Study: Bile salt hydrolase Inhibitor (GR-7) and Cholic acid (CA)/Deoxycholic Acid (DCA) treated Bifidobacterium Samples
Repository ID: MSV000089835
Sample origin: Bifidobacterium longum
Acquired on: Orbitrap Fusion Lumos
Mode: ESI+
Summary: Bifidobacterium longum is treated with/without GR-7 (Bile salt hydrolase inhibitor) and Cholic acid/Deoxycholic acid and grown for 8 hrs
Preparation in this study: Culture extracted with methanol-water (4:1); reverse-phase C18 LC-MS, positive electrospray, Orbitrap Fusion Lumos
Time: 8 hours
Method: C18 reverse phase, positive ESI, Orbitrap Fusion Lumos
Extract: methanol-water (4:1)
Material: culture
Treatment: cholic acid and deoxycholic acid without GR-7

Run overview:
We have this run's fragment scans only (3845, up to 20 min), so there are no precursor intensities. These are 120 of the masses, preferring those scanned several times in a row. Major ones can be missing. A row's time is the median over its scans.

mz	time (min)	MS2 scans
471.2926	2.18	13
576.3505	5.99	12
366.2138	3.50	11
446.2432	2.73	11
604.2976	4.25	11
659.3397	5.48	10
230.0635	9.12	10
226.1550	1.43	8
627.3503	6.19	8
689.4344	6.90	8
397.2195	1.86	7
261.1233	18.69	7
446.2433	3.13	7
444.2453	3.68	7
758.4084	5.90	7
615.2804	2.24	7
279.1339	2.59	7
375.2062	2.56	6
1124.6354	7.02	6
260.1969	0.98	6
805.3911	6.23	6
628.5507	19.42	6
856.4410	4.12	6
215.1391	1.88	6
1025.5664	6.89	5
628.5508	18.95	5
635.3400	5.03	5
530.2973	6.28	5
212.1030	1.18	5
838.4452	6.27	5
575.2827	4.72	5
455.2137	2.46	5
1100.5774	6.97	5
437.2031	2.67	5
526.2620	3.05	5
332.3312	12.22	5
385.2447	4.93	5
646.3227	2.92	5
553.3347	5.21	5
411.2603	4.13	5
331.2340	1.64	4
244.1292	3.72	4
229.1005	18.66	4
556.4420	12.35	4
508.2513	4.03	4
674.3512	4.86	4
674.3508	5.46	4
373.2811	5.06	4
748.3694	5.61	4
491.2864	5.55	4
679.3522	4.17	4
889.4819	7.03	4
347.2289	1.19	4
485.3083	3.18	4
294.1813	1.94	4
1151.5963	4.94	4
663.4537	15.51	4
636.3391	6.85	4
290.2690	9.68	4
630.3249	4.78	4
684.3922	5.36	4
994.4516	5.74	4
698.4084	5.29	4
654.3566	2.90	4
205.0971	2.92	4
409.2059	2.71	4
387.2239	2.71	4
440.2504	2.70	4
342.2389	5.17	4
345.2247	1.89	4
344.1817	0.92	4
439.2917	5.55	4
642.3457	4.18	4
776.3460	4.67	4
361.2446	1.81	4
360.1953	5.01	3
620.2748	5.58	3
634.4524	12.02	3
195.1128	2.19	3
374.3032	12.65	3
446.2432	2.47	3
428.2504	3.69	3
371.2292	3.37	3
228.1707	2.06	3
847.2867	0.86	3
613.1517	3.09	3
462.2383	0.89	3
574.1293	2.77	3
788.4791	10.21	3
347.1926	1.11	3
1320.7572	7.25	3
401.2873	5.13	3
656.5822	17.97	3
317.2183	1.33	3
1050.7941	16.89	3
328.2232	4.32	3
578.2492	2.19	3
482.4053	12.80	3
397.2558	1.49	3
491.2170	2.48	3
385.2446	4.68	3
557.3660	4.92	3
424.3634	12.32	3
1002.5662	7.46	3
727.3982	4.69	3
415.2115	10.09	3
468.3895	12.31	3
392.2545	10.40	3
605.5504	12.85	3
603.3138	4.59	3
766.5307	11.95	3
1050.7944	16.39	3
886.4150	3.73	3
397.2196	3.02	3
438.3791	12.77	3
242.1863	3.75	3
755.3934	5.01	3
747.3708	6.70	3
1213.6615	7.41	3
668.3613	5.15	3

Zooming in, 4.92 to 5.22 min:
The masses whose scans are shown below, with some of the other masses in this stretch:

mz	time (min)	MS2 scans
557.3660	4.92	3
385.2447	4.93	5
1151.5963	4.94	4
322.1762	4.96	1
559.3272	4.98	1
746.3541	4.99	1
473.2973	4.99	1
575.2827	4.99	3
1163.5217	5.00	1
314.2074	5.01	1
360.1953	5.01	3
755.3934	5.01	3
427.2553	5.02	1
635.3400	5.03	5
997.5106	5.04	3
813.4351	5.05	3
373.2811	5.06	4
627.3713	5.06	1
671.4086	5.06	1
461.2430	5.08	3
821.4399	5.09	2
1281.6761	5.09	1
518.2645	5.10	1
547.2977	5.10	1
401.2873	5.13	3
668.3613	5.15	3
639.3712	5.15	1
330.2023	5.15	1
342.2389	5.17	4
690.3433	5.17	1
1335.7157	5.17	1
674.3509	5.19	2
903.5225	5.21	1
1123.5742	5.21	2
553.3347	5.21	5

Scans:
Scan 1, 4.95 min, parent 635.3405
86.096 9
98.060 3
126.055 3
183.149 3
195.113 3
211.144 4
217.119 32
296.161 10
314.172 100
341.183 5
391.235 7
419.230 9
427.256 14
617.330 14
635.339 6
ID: Fragments: 617.330 C30H45N6O8+, 341.183 C15H25N4O5+, 314.172 C14H24N3O5+, 296.161 C14H22N3O4+, 86.096 C5H12N+. Ion C30H47N6O9+, likely [M+H]+ of C30H46N6O9; structure open. Confidence 0.94. Likely class: Polypeptides.
Possible structures for C30H46N6O9 [M+H]+ (probability):
CC(C)CC(NC(=O)C1CCCN1C(=O)C1CCC(=O)N1)C(=O)N1CCCC1C(=O)N1CCCC1C(=O)NC(C(=O)O)C(C)O (in silico) 13%
CCC(C)C(NC(=O)C1CCCN1C(=O)C1CCC(=O)N1)C(=O)N1CCCC1C(=O)N1CCCC1C(=O)NC(C(=O)O)C(C)O (in silico) 3%
other 84%

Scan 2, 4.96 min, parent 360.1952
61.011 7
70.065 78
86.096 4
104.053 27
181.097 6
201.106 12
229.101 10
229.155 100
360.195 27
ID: Assigned ions: 229.155 C11H21N2O3+, 201.106 C9H17N2OS+, 104.053 C4H10NS+, 70.065 C4H8N+. Ion C16H30N3O4S+, likely [M+H]+ of C16H29N3O4S; structure open. Confidence 0.90.
Possible structures for C16H29N3O4S [M+H]+ (probability):
Met-Pro-Leu, CSCCC(N)C(=O)N1CCCC1C(=O)NC(CC(C)C)C(=O)O 20%
Met-Pro-Ile, CCC(C)C(NC(=O)C1CCCN1C(=O)C(N)CCSC)C(=O)O 17%
other 63%

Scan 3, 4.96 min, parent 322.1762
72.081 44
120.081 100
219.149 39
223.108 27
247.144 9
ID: Fragments: 223.108 C11H15N2O3+, 219.149 C13H19N2O+, 120.081 C8H10N+, 72.081 C4H10N+. [M+H]+ of C16H23N3O4; probably Val-Phe-Gly, CC(C)C(N)C(=O)NC(Cc1ccccc1)C(=O)NCC(=O)O or a near isomer. Confidence 0.73.

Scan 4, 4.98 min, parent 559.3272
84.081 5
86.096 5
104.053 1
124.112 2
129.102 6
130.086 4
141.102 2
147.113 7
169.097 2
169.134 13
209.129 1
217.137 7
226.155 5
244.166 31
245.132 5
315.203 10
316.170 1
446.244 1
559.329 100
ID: Assigned ions: 244.166 C11H22N3O3+, 217.137 C10H21N2OS+, 169.134 C9H17N2O+, 147.113 C6H15N2O2+, 129.102 C6H13N2O+, 84.081 C5H10N+. Ion C25H47N6O6S+, likely [M+H]+ of C25H46N6O6S; structure open. Confidence 0.98. Likely class: Polypeptides.

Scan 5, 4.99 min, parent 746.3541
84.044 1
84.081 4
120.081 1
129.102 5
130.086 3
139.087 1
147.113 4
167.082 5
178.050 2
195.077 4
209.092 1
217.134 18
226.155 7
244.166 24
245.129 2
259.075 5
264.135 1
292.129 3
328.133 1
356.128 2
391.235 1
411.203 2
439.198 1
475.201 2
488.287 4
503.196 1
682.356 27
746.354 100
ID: Fragment formulas: 682.356 C34H48N7O8+, 244.166 C11H22N3O3+, 226.155 C11H20N3O2+, 217.134 C13H17N2O+. Ion C35H52N7O9S+, likely [M+H]+ of C35H51N7O9S; structure open. Confidence 0.96.
Possible structures for C35H51N7O9S [M+H]+ (probability):
CS(=O)CCC(NC(=O)C1CCC(=O)N1)C(=O)N1CCCC1C(=O)NC(Cc1ccccc1)C(=O)N1CCCC1C(=O)NC(CCCCN)C(=O)O (in silico) 21%
other 79%

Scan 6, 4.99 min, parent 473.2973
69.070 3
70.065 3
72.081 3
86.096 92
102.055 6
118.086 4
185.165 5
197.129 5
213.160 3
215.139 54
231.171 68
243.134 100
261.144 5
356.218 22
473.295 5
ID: Fragments: 243.134 C11H19N2O4+, 231.171 C11H23N2O3+, 86.096 C5H12N+. Ion C22H41N4O7+, likely [M+H]+ of C22H40N4O7; structure open. Confidence 0.95.

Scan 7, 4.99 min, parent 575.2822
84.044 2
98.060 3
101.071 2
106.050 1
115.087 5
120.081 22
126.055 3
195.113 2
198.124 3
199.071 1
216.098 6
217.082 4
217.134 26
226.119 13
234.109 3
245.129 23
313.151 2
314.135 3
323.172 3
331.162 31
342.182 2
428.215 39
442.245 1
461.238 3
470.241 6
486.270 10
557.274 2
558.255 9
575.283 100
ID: Losses from the precursor: NH3 to 558.255. Fragments: 331.162 C13H23N4O6+, 217.134 C13H17N2O+. [M+H]+ of C27H38N6O8; probably NC(=O)CCC(NC(=O)C1CCCN1C(=O)C1CCCN1C(=O)C(N)Cc1ccccc1)C(=O)NC(CO)C(=O)O or a near isomer. Confidence 0.78. Likely class: Polypeptides.

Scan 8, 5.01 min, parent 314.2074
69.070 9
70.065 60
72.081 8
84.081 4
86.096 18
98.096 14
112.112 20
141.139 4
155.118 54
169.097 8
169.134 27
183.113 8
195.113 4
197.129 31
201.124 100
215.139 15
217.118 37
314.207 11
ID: Peaks explained: 201.124 C9H17N2O3+, 155.118 C8H15N2O+, 70.065 C4H8N+. Ion C15H28N3O4+, likely [M+H]+ of C15H27N3O4; structure open. Confidence 0.75. Likely class: Carboxylic acids and derivatives.

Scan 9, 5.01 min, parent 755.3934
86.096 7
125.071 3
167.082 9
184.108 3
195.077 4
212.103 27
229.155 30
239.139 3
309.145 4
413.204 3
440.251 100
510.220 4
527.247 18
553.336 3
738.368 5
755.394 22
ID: Assigned product ions: 440.251 C20H34N5O6+, 229.155 C11H21N2O3+, 212.103 C9H14N3O3+. Ion C33H55N8O12+, likely [M+H]+ of C33H54N8O12; structure open. Confidence 0.98.

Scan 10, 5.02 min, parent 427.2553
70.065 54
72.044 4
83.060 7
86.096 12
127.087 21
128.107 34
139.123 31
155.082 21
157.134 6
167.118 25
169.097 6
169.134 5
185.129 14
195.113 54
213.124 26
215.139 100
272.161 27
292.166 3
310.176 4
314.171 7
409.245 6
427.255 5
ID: Assigned ions: 215.139 C10H19N2O3+, 195.113 C10H15N2O2+, 128.107 C7H14NO+, 70.065 C4H8N+. The ion is C20H35N4O6+. Confidence 0.99. Likely class: Polypeptides.

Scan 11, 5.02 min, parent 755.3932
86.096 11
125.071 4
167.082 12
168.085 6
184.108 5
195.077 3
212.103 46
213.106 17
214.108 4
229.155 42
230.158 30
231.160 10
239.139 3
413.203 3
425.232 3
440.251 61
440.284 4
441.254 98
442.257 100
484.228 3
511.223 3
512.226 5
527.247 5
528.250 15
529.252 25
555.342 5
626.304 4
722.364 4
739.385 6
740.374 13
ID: Tentative composition C33H55N8O12+. Confidence 0.56.

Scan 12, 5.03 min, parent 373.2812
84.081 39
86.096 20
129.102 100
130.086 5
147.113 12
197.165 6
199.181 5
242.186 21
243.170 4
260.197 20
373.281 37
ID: Fragments: 129.102 C6H13N2O+, 84.081 C5H10N+. [M+H]+ of C18H36N4O4; a weak lead is Lys-Ile-Leu, CCC(C)C(NC(=O)C(N)CCCCN)C(=O)NC(CC(C)C)C(=O)O or something close to it. Confidence 0.52. Likely class: Polypeptides.

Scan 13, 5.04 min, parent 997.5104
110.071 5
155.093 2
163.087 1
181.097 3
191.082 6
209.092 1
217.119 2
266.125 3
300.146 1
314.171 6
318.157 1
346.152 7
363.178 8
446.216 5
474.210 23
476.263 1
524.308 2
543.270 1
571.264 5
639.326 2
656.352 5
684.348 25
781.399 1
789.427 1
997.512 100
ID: Assigned product ions: 191.082 C10H11N2O2+, 110.071 C5H8N3+. Ion C46H69N12O13+, likely [M+H]+ of C46H68N12O13; structure open. Confidence 0.71.
Possible structures for C46H68N12O13 [M+H]+ (probability):
CC(C)CC(NC(=O)C1CCCN1C(=O)C(CCC(N)=O)NC(=O)C(Cc1cnc[nH]1)NC(=O)C1CCCN1C(=O)C1CCC(=O)N1)C(=O)N1CCCC1C(=O)N1CCCC1C(=O)NC(C(=O)O)C(C)O (in silico) 8%
CCC(C)C(NC(=O)C1CCCN1C(=O)C(CCC(N)=O)NC(=O)C(Cc1cnc[nH]1)NC(=O)C1CCCN1C(=O)C1CCC(=O)N1)C(=O)N1CCCC1C(=O)N1CCCC1C(=O)NC(C(=O)O)C(C)O (in silico) 3%
other 89%

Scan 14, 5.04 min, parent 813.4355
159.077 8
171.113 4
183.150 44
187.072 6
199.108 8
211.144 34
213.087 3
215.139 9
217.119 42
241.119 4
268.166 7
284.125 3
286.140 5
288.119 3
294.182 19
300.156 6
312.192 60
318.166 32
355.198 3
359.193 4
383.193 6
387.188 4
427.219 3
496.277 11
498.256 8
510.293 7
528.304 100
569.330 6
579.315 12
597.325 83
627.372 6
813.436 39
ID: Ion C36H61N8O13+, likely [M+H]+ of C36H60N8O13; structure open. Confidence 0.95.

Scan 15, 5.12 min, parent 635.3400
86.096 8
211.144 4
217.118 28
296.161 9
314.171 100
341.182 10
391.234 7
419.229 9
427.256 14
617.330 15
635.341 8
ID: Peaks explained: 617.330 C30H45N6O8+, 314.171 C14H24N3O5+. Ion C30H47N6O9+, likely [M+H]+ of C30H46N6O9; structure open. Confidence 0.94.
Possible structures for C30H46N6O9 [M+H]+ (probability):
CC(C)CC(NC(=O)C1CCCN1C(=O)C1CCC(=O)N1)C(=O)N1CCCC1C(=O)N1CCCC1C(=O)NC(C(=O)O)C(C)O (in silico) 13%
CCC(C)C(NC(=O)C1CCCN1C(=O)C1CCC(=O)N1)C(=O)N1CCCC1C(=O)N1CCCC1C(=O)NC(C(=O)O)C(C)O (in silico) 3%
other 84%

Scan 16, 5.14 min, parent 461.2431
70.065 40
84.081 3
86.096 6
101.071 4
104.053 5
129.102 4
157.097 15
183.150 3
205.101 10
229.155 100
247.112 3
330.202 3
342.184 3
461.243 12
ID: Fragments: 229.155 C11H21N2O3+, 70.065 C4H8N+. Ion C20H37N4O6S+, likely [M+H]+ of C20H36N4O6S; structure open. Confidence 0.96.
Possible structures for C20H36N4O6S [M+H]+ (probability):
CCC(C)C(NC(=O)C1CCCN1C(=O)C(CCSC)NC(=O)C(N)C(C)O)C(=O)O (in silico) 11%
CSCCC(NC(=O)C(N)C(C)O)C(=O)N1CCCC1C(=O)NC(CC(C)C)C(=O)O (in silico) 5%
other 84%

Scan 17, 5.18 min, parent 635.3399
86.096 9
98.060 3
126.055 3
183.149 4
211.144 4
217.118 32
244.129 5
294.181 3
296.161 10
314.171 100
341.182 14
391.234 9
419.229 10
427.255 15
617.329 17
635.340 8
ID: Fragments: 617.329 C30H45N6O8+, 314.171 C14H24N3O5+, 217.118 C9H17N2O4+. Ion C30H47N6O9+, likely [M+H]+ of C30H46N6O9; structure open. Confidence 0.93.
Possible structures for C30H46N6O9 [M+H]+ (probability):
CC(C)CC(NC(=O)C1CCCN1C(=O)C1CCC(=O)N1)C(=O)N1CCCC1C(=O)N1CCCC1C(=O)NC(C(=O)O)C(C)O (in silico) 13%
CCC(C)C(NC(=O)C1CCCN1C(=O)C1CCC(=O)N1)C(=O)N1CCCC1C(=O)N1CCCC1C(=O)NC(C(=O)O)C(C)O (in silico) 3%
other 84%

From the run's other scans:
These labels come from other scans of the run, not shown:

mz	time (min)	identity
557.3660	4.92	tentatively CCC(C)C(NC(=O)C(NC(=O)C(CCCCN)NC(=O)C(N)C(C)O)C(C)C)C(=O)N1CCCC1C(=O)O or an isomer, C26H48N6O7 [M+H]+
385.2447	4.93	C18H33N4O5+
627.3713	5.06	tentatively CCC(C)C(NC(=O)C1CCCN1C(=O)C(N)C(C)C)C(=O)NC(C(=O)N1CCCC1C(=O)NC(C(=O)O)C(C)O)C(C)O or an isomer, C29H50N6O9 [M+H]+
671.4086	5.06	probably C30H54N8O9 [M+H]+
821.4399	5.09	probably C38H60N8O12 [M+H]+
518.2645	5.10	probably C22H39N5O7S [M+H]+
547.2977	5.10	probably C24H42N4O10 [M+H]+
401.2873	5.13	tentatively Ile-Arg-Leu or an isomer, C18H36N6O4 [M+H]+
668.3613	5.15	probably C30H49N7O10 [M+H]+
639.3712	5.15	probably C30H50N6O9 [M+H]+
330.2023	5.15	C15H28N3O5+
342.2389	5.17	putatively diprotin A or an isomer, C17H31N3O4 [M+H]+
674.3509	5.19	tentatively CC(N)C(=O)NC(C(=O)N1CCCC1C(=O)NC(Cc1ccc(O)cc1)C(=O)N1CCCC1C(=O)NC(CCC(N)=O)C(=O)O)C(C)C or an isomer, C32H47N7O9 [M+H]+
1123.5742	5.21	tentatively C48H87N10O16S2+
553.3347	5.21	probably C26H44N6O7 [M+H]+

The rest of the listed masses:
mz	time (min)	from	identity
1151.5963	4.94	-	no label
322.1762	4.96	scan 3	likely Val-Phe-Gly or an isomer, C16H23N3O4 [M+H]+
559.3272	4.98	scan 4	probably C25H46N6O6S [M+H]+
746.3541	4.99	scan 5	probably C35H51N7O9S [M+H]+
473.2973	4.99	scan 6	probably C22H40N4O7 [M+H]+
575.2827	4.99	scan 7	likely NC(=O)CCC(NC(=O)C1CCCN1C(=O)C1CCCN1C(=O)C(N)Cc1ccccc1)C(=O)NC(CO)C(=O)O or an isomer, C27H38N6O8 [M+H]+
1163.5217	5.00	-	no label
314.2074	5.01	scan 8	probably C15H27N3O4 [M+H]+
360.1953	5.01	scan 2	probably C16H29N3O4S [M+H]+
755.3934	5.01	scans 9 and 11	probably C33H54N8O12 [M+H]+
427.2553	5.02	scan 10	C20H35N4O6+
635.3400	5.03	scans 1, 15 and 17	probably C30H46N6O9 [M+H]+
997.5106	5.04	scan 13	probably C46H68N12O13 [M+H]+
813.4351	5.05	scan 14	probably C36H60N8O13 [M+H]+
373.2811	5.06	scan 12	tentatively Lys-Ile-Leu or an isomer, C18H36N4O4 [M+H]+
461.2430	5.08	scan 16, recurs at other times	probably C20H36N4O6S [M+H]+ (perhaps background, or a peak's tail)
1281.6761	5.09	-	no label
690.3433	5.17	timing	probably [M+Na]+ of the molecule that gives 668.3613 (C30H49N7O10)
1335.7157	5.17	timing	probably [2M+H]+ of the molecule that gives 668.3613 (C30H49N7O10)
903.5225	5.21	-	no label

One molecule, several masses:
- At 5.15 min, 3 masses probably come from one molecule, C30H49N7O10: 668.3613 [M+H]+, 690.3433 [M+Na]+ and 1335.7157 [2M+H]+.